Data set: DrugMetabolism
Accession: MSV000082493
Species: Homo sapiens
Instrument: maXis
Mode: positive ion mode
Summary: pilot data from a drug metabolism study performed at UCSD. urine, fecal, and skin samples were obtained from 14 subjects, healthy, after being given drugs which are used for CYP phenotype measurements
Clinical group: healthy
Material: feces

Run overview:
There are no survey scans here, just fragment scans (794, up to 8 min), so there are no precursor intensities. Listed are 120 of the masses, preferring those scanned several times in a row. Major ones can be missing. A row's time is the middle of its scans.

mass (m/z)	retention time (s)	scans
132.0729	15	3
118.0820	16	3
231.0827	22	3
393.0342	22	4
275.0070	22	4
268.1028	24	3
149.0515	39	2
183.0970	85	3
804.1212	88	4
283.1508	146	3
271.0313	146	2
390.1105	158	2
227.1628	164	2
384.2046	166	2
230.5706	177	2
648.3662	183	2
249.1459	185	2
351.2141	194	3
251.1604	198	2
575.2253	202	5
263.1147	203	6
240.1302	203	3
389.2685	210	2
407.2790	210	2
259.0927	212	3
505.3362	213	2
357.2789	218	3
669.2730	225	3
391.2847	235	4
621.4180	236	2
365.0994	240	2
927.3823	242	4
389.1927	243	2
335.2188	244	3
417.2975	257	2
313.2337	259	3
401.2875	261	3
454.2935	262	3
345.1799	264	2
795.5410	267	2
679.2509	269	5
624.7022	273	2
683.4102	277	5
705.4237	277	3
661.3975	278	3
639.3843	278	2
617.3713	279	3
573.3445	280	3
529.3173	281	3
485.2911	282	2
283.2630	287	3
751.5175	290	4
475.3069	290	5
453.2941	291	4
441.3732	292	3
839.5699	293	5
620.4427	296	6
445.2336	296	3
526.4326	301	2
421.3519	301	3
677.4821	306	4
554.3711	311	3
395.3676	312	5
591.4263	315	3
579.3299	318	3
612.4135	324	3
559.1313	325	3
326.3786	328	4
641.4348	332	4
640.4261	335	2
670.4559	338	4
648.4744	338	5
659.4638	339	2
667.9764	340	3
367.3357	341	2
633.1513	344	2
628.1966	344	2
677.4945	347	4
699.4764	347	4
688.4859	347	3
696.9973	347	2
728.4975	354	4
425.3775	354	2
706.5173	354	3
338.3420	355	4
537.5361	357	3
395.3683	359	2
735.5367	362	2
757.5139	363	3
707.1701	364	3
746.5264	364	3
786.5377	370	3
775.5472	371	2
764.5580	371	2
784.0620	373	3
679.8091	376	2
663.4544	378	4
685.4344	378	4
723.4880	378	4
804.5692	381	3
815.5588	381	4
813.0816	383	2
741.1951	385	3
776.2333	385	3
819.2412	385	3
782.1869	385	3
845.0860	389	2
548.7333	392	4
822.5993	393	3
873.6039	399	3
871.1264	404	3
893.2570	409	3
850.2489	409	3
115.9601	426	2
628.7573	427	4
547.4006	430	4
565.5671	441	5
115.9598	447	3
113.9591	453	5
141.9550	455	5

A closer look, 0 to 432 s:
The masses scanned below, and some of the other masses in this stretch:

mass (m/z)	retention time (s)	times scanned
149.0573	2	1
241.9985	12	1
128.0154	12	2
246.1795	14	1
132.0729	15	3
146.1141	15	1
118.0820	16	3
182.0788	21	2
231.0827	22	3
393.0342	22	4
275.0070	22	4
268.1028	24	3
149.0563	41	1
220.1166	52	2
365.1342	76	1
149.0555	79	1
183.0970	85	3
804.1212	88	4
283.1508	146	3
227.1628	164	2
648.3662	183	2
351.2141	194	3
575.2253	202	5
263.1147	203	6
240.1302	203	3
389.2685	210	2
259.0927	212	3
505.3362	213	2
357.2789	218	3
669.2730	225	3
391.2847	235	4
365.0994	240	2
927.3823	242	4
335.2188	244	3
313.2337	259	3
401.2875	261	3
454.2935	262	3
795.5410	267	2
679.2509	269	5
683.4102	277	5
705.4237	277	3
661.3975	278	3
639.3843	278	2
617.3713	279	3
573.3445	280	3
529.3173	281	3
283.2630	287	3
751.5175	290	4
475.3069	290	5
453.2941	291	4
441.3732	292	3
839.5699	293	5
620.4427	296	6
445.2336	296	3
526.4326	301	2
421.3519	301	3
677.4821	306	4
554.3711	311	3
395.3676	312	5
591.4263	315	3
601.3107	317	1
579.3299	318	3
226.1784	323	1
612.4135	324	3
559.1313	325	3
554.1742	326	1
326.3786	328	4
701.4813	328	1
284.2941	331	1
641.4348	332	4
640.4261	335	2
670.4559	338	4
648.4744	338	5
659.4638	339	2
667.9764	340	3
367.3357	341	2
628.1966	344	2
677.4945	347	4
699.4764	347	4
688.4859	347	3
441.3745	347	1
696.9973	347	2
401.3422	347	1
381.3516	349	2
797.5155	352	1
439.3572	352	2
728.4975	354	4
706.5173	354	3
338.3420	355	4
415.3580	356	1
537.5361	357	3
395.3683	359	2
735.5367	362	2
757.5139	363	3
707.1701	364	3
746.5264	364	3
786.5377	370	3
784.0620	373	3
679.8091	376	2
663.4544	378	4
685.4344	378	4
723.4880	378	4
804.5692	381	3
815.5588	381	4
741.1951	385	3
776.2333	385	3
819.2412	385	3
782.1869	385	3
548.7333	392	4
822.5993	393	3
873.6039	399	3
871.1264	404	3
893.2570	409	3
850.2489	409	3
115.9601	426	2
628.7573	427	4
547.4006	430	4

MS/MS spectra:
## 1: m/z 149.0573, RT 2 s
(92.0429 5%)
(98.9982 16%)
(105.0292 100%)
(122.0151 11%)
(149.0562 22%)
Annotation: Ion formula probably C7H10NaO2+.
Assigned peaks: 105.0292 C5H6NaO+; 149.0562 precursor

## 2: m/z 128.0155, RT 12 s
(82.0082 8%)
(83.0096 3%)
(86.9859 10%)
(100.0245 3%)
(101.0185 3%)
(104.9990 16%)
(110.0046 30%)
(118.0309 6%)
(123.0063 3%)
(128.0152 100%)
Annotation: The ion is C5H6NOS+.

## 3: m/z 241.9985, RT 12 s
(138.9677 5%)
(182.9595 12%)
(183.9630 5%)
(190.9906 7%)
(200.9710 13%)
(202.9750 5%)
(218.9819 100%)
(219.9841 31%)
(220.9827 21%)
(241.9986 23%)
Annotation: Likely inorganic or metal-containing ion.

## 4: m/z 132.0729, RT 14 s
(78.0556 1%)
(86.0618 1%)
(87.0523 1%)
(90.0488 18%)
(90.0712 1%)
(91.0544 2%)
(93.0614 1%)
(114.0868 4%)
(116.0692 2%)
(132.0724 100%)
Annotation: Formula: undetermined. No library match.

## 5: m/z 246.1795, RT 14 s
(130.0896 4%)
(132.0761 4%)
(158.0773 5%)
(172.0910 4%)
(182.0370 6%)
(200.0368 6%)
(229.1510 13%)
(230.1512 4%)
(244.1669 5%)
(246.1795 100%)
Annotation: Mass differences fit NH3 to 229.1510. Formula: undetermined. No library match.

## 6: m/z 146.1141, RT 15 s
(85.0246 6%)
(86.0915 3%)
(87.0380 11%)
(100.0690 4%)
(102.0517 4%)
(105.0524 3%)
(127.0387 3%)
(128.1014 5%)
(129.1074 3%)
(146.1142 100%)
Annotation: Formula: undetermined. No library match.

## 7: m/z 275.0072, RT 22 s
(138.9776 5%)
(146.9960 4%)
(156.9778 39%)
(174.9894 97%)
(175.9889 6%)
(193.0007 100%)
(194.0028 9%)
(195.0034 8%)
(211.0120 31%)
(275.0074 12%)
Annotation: Likely metal adduct ion. This scan alone may not settle the call.

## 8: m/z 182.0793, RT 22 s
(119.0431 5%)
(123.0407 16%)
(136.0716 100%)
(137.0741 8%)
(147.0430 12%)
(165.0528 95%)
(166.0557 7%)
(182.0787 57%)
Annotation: The ion is C9H12NO3+. This scan alone may not settle the call.

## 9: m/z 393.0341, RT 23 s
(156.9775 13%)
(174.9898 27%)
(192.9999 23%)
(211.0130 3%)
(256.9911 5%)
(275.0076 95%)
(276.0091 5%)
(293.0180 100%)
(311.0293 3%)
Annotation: Likely metal adduct ion.

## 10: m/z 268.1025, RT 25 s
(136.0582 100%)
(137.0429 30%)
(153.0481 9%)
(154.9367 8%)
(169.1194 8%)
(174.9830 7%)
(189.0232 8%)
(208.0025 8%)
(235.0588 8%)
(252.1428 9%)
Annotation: Mass differences fit C5H8O4 to 136.0582. Ranked ion formulas (unconfirmed): C9H18NO8+, score 0.10. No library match.

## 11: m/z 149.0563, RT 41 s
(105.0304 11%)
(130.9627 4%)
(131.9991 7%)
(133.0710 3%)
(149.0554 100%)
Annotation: Ion formula probably C7H10NaO2+. This scan alone may not settle the call.

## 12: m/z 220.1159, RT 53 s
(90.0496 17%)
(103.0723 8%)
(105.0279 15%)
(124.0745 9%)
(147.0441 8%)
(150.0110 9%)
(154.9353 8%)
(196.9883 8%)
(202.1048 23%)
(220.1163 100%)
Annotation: The ion is C9H18NO5+. This scan alone may not settle the call.

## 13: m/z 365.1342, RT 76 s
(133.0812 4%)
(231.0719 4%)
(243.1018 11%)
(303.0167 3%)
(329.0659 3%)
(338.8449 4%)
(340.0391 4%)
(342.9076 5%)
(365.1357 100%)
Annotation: Ion formula probably C20H22NaO5+. Another ion of the same compound would help confirm this.

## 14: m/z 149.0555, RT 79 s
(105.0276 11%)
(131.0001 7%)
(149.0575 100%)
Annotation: Ion formula probably C7H10NaO2+. This scan alone may not settle the call.

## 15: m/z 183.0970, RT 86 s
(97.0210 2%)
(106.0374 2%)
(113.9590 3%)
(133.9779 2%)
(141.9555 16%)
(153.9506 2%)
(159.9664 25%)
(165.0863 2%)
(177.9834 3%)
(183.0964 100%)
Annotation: Likely inorganic or metal-containing ion.

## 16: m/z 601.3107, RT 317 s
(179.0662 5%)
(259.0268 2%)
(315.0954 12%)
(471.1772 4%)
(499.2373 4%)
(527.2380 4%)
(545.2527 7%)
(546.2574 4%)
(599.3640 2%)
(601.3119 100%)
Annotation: Ion C28H51NaO10P+, likely [M+Na]+ of C28H51O10P; structure open. This scan alone may not settle the call.
Assigned peaks: 179.0662 C8H12NaO3+; 471.1772 C20H33NaO9P+; 499.2373 C23H41NaO8P+; 527.2380 C24H41NaO9P+; 601.3119 precursor

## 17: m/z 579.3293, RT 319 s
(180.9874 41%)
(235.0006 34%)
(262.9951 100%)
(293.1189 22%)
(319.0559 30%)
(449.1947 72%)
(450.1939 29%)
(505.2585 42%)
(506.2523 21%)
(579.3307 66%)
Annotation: Appears at about the same time as scan 16, and the two masses fit one molecule, C28H51O10P, as [M+Na]+ there and [M+H]+ here. So this ion is probably C28H52O10P+.
Assigned peaks: 180.9874 C4H6O6P+; 449.1947 C20H34O9P+; 505.2585 C24H42O9P+; 579.3307 precursor

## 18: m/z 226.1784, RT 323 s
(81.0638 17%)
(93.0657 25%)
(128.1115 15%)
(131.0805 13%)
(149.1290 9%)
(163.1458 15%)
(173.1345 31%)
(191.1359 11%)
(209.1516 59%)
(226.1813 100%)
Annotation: Ion formula probably C13H24NO2+. This scan alone may not settle the call.

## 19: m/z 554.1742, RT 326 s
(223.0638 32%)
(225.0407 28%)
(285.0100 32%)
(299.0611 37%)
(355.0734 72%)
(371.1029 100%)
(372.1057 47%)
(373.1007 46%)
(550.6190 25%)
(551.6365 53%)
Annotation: Likely siloxane background ion. This scan alone may not settle the call.

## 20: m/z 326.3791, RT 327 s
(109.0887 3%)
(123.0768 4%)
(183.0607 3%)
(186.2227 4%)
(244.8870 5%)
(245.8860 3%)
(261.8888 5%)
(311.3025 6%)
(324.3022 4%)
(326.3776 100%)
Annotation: Ion formula probably C22H48N+. This scan alone may not settle the call.

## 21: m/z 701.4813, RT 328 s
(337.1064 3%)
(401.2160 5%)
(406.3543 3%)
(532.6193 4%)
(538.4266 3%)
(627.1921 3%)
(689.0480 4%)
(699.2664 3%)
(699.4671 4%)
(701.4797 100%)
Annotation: Ion formula probably C36H70NaO11+. This scan alone may not settle the call.

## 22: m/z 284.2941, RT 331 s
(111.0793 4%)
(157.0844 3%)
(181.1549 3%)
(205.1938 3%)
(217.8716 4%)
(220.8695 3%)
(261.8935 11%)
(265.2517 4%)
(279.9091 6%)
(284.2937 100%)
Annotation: Ion formula probably C18H38NO+.

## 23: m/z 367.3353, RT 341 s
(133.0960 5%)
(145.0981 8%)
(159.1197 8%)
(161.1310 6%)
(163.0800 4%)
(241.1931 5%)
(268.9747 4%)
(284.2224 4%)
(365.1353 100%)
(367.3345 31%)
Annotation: Ion formula probably C27H43+. This scan alone may not settle the call. Some main peaks are unassigned, so the spectrum may be mixed.

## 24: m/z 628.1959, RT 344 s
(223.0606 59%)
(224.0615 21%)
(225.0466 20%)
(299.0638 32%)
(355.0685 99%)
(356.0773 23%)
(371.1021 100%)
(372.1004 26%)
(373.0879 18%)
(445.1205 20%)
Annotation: Likely siloxane background ion.

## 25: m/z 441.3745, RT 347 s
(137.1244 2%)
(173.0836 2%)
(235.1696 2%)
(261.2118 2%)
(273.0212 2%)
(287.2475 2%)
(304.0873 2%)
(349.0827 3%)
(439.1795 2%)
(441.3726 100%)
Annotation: Ion formula probably C30H49O2+. This scan alone may not settle the call.

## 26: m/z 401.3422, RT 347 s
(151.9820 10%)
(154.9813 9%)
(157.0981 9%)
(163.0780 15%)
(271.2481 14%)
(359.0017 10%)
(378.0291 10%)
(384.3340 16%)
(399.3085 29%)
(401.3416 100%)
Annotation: The ion is C27H45O2+. This scan alone may not settle the call.

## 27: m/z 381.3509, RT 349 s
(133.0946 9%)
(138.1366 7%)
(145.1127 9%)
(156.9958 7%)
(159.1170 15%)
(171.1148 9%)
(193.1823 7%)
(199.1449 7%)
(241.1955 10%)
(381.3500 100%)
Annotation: Ion formula probably C28H45+. This scan alone may not settle the call.

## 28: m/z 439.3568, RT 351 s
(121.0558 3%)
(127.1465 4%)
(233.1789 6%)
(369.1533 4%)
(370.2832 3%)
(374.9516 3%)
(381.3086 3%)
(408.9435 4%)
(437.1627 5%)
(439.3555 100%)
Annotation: Ion formula probably C30H47O2+. This scan alone may not settle the call.

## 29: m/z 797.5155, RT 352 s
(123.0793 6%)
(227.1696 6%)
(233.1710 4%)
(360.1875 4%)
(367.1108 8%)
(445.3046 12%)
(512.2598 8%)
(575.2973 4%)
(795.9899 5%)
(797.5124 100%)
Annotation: Ion formula probably C45H75NaO8P+. Another ion of the same compound would help confirm this.

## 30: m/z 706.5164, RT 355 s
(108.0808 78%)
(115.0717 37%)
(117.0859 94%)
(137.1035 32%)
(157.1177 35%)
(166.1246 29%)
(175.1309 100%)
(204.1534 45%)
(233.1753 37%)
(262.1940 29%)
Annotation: Ion formula probably C41H73NO6P+. Another ion of the same compound would help confirm this.

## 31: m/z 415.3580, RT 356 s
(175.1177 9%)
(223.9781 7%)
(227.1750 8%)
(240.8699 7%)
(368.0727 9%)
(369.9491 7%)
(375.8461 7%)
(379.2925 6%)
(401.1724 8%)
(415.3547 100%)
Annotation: Ion formula probably C28H47O2+. This scan alone may not settle the call.

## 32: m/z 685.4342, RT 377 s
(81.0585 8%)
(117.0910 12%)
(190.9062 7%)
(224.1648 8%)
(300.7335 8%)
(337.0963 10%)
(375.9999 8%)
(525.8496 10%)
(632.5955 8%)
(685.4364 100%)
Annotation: The ion is C42H63NaO4P+. Another ion of the same compound would help confirm this.

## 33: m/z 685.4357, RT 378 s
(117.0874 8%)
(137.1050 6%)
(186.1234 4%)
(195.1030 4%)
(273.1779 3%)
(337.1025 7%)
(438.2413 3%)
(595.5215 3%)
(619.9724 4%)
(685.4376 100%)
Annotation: The ion is C42H63NaO4P+. Another ion of the same compound would help confirm this.

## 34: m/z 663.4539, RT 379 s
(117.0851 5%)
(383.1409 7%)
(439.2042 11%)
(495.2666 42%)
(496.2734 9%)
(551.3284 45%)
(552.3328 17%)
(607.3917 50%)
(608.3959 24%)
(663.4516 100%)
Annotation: [M+H]+, C42H63O4P, CC(C)(C)c1ccc(OP(=O)(Oc2ccc(C(C)(C)C)cc2C(C)(C)C)Oc2ccc(C(C)(C)C)cc2C(C)(C)C)c(C(C)(C)C)c1, Tris(2,4-di-tert-butylphenyl)phosphate [level 2] No standard was run, so an isomer is possible.
Assigned peaks: 383.1409 C22H24O4P+; 439.2042 C26H32O4P+; 495.2666 C30H40O4P+; 551.3284 C34H48O4P+; 607.3917 C38H56O4P+; 663.4516 precursor

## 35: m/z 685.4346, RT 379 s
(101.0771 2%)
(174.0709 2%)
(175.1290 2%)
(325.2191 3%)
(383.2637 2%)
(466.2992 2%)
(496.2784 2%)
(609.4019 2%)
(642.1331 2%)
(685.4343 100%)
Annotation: Comes out with scan 34, and together they fit one molecule, C42H63O4P, as [M+H]+ there and [M+Na]+ here. The ion is then C42H63NaO4P+.

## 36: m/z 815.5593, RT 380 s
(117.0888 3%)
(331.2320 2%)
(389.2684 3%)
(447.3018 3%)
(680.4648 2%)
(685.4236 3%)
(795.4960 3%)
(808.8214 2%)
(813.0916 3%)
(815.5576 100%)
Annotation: Ion formula probably C46H81NaO8P+. Another ion of the same compound would help confirm this.

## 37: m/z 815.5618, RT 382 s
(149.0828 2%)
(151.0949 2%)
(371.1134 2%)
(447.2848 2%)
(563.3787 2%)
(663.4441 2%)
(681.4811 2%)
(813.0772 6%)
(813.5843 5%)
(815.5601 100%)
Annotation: Ion formula probably C46H81NaO8P+. Another ion of the same compound would help confirm this.

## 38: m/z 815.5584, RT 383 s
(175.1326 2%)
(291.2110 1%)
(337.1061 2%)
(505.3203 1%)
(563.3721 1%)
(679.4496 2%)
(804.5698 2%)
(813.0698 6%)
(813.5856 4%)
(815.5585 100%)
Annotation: Ion formula probably C46H81NaO8P+. Another ion of the same compound would help confirm this.

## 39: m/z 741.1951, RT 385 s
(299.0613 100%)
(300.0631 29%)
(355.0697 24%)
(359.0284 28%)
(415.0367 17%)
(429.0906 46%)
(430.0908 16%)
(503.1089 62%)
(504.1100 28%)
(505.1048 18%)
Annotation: Likely siloxane background ion.

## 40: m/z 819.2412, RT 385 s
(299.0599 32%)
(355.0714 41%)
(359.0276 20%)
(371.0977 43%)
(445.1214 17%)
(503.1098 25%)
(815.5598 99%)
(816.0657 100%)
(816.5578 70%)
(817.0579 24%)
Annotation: Likely siloxane background ion. This scan alone may not settle the call.

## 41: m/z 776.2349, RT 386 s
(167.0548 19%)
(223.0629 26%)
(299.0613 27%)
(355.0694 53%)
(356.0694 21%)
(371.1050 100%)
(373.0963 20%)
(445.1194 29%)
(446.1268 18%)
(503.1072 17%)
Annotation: Likely siloxane background ion. This scan alone may not settle the call.

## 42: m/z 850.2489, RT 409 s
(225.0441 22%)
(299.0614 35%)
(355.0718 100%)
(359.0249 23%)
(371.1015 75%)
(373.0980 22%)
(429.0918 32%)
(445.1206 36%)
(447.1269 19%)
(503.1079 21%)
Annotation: Likely siloxane background ion. This scan alone may not settle the call.

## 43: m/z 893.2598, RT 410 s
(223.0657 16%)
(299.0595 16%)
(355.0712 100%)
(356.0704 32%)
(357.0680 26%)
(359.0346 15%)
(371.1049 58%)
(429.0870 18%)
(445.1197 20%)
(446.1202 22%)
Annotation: Likely siloxane background ion. This scan alone may not settle the call.

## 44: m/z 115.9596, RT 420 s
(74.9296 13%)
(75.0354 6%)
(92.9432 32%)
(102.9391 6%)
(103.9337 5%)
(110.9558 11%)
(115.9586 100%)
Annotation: Likely inorganic or metal-containing ion.

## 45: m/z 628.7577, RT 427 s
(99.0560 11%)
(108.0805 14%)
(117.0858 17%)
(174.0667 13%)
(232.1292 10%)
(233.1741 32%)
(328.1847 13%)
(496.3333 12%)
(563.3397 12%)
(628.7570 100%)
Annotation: Low-mass fragments fit 108.0805 C7H10N+, 99.0560 C4H7N2O+. Formula: undetermined. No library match.

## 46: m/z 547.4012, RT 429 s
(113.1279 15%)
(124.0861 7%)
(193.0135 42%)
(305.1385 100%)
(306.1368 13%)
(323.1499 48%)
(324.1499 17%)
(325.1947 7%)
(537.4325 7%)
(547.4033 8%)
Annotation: Ion C33H55O6+, likely [M+H]+ of C33H54O6; structure open. This scan alone may not settle the call.
Assigned peaks: 193.0135 C9H5O5+; 305.1385 C17H21O5+; 323.1499 C17H23O6+; 547.4033 precursor

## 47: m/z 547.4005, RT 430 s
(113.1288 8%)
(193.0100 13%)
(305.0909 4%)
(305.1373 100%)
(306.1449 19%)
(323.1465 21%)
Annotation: Ion C33H55O6+, likely [M+H]+ of C33H54O6; structure open. This scan alone may not settle the call.
Assigned peaks: 305.1373 C17H21O5+; 323.1465 C17H23O6+
Chance of each structure for C33H54O6 [M+H]+: Tris(2-ethylhexyl)trimellitate, CCCCC(CC)COC(=O)c1ccc(C(=O)OCC(CC)CCCC)c(C(=O)OCC(CC)CCCC)c1 26%; trioctyl benzene-1,2,4-tricarboxylate, CCCCCCCCOC(=O)c1ccc(C(=O)OCCCCCCCC)c(C(=O)OCCCCCCCC)c1 13%; tris(2-methylheptyl) benzene-1,2,4-tricarboxylate, CCCCCC(C)COC(=O)c1ccc(C(=O)OCC(C)CCCCC)c(C(=O)OCC(C)CCCCC)c1 13%; CCCCCC(C)COC(=O)c1ccc(C(=O)OCCC(C)CCCC)c(C(=O)OCCCCC(C)CC)c1 4%; trioctan-2-yl benzene-1,2,4-tricarboxylate, CCCCCCC(C)OC(=O)c1ccc(C(=O)OC(C)CCCCCC)c(C(=O)OC(C)CCCCCC)c1 3%; something else 41%

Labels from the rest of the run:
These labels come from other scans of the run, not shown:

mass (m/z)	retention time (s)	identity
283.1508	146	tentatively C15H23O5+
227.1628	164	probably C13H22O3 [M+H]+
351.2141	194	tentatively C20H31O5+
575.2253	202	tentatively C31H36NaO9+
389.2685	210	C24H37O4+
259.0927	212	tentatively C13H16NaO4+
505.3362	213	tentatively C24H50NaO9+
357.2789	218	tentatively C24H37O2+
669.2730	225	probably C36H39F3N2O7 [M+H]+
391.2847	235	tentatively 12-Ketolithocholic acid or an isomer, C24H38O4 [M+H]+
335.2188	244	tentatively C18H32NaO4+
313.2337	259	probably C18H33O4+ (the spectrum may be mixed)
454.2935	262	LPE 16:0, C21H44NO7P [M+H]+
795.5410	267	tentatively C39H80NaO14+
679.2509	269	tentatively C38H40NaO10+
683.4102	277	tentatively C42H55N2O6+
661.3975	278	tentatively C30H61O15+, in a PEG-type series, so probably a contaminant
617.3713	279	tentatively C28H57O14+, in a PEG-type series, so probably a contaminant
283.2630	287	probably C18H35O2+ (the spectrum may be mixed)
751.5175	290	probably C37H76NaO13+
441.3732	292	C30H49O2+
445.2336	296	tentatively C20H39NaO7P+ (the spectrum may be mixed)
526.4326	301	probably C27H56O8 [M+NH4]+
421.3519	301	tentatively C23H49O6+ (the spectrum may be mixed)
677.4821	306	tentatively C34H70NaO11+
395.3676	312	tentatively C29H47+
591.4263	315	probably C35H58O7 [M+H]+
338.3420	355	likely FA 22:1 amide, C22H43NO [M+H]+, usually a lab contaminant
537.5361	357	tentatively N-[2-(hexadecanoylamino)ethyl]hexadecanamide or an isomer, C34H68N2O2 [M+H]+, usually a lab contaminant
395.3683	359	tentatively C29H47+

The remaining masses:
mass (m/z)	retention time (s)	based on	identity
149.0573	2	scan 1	tentatively C7H10NaO2+
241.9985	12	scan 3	probably an inorganic or metal-containing ion
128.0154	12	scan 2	probably C5H6NOS+
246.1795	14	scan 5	unknown
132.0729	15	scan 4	unknown
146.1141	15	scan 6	unknown
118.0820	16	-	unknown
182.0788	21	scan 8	probably C9H12NO3+
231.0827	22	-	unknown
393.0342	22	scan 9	probably a metal adduct ion
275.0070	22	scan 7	probably a metal adduct ion
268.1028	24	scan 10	unknown
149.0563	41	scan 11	tentatively C7H10NaO2+
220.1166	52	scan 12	probably C9H18NO5+
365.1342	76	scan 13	tentatively C20H22NaO5+
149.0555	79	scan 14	tentatively C7H10NaO2+
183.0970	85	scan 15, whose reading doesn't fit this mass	unknown
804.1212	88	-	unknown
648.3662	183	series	likely an ethoxylated polymer, one of a series with steps of C2H4O
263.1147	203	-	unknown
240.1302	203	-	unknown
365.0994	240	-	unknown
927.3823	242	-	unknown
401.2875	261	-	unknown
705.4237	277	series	likely an ethoxylated polymer, one of a series with steps of C2H4O
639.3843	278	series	likely an ethoxylated polymer, one of a series with steps of C2H4O
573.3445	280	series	likely an ethoxylated polymer, one of a series with steps of C2H4O
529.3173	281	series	likely an ethoxylated polymer, one of a series with steps of C2H4O
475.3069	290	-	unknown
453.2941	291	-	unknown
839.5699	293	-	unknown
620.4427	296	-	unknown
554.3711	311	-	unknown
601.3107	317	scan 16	probably C28H51O10P [M+Na]+
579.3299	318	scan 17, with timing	probably [M+H]+ of the molecule that gives 601.3107 (C28H51O10P)
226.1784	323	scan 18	tentatively C13H24NO2+
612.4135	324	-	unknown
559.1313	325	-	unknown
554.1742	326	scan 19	probably a siloxane background ion
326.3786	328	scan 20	tentatively C22H48N+
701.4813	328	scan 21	tentatively C36H70NaO11+
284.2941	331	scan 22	tentatively C18H38NO+
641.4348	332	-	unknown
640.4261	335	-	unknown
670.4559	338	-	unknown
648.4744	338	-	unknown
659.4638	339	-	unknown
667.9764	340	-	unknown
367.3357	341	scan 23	tentatively C27H43+ (the spectrum may be mixed)
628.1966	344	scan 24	probably a siloxane background ion
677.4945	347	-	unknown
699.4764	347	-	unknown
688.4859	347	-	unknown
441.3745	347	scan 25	tentatively C30H49O2+
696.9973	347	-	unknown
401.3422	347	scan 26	probably C27H45O2+
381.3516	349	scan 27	tentatively C28H45+
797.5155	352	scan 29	tentatively C45H75NaO8P+
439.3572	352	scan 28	tentatively C30H47O2+
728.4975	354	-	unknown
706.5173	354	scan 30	tentatively C41H73NO6P+
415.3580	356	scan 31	tentatively C28H47O2+
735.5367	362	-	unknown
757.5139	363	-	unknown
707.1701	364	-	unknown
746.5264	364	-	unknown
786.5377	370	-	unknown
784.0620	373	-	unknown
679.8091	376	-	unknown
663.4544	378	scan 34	putatively Tris(2,4-di-tert-butylphenyl)phosphate, C42H63O4P [M+H]+, usually a lab contaminant
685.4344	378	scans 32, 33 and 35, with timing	probably [M+Na]+ of the molecule that gives 663.4544 (putatively Tris(2,4-di-tert-butylphenyl)phosphate), usually a lab contaminant
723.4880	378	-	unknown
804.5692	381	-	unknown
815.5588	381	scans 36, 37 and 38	tentatively C46H81NaO8P+
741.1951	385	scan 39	probably a siloxane background ion
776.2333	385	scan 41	probably a siloxane background ion
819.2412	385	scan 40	probably a siloxane background ion
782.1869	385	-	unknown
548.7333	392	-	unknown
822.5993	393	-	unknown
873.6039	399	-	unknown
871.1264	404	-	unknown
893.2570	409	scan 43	probably a siloxane background ion
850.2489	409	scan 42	probably a siloxane background ion
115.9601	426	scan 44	probably an inorganic or metal-containing ion
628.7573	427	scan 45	unknown
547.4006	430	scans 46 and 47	probably C33H54O6 [M+H]+

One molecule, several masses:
- At 317 s, 2 masses probably come from one molecule, C28H51O10P: 601.3107 [M+Na]+ and 579.3299 [M+H]+.
- At 378 s, 2 masses probably come from one molecule, putatively Tris(2,4-di-tert-butylphenyl)phosphate (C42H63O4P), usually a lab contaminant: 663.4544 [M+H]+ and 685.4344 [M+Na]+.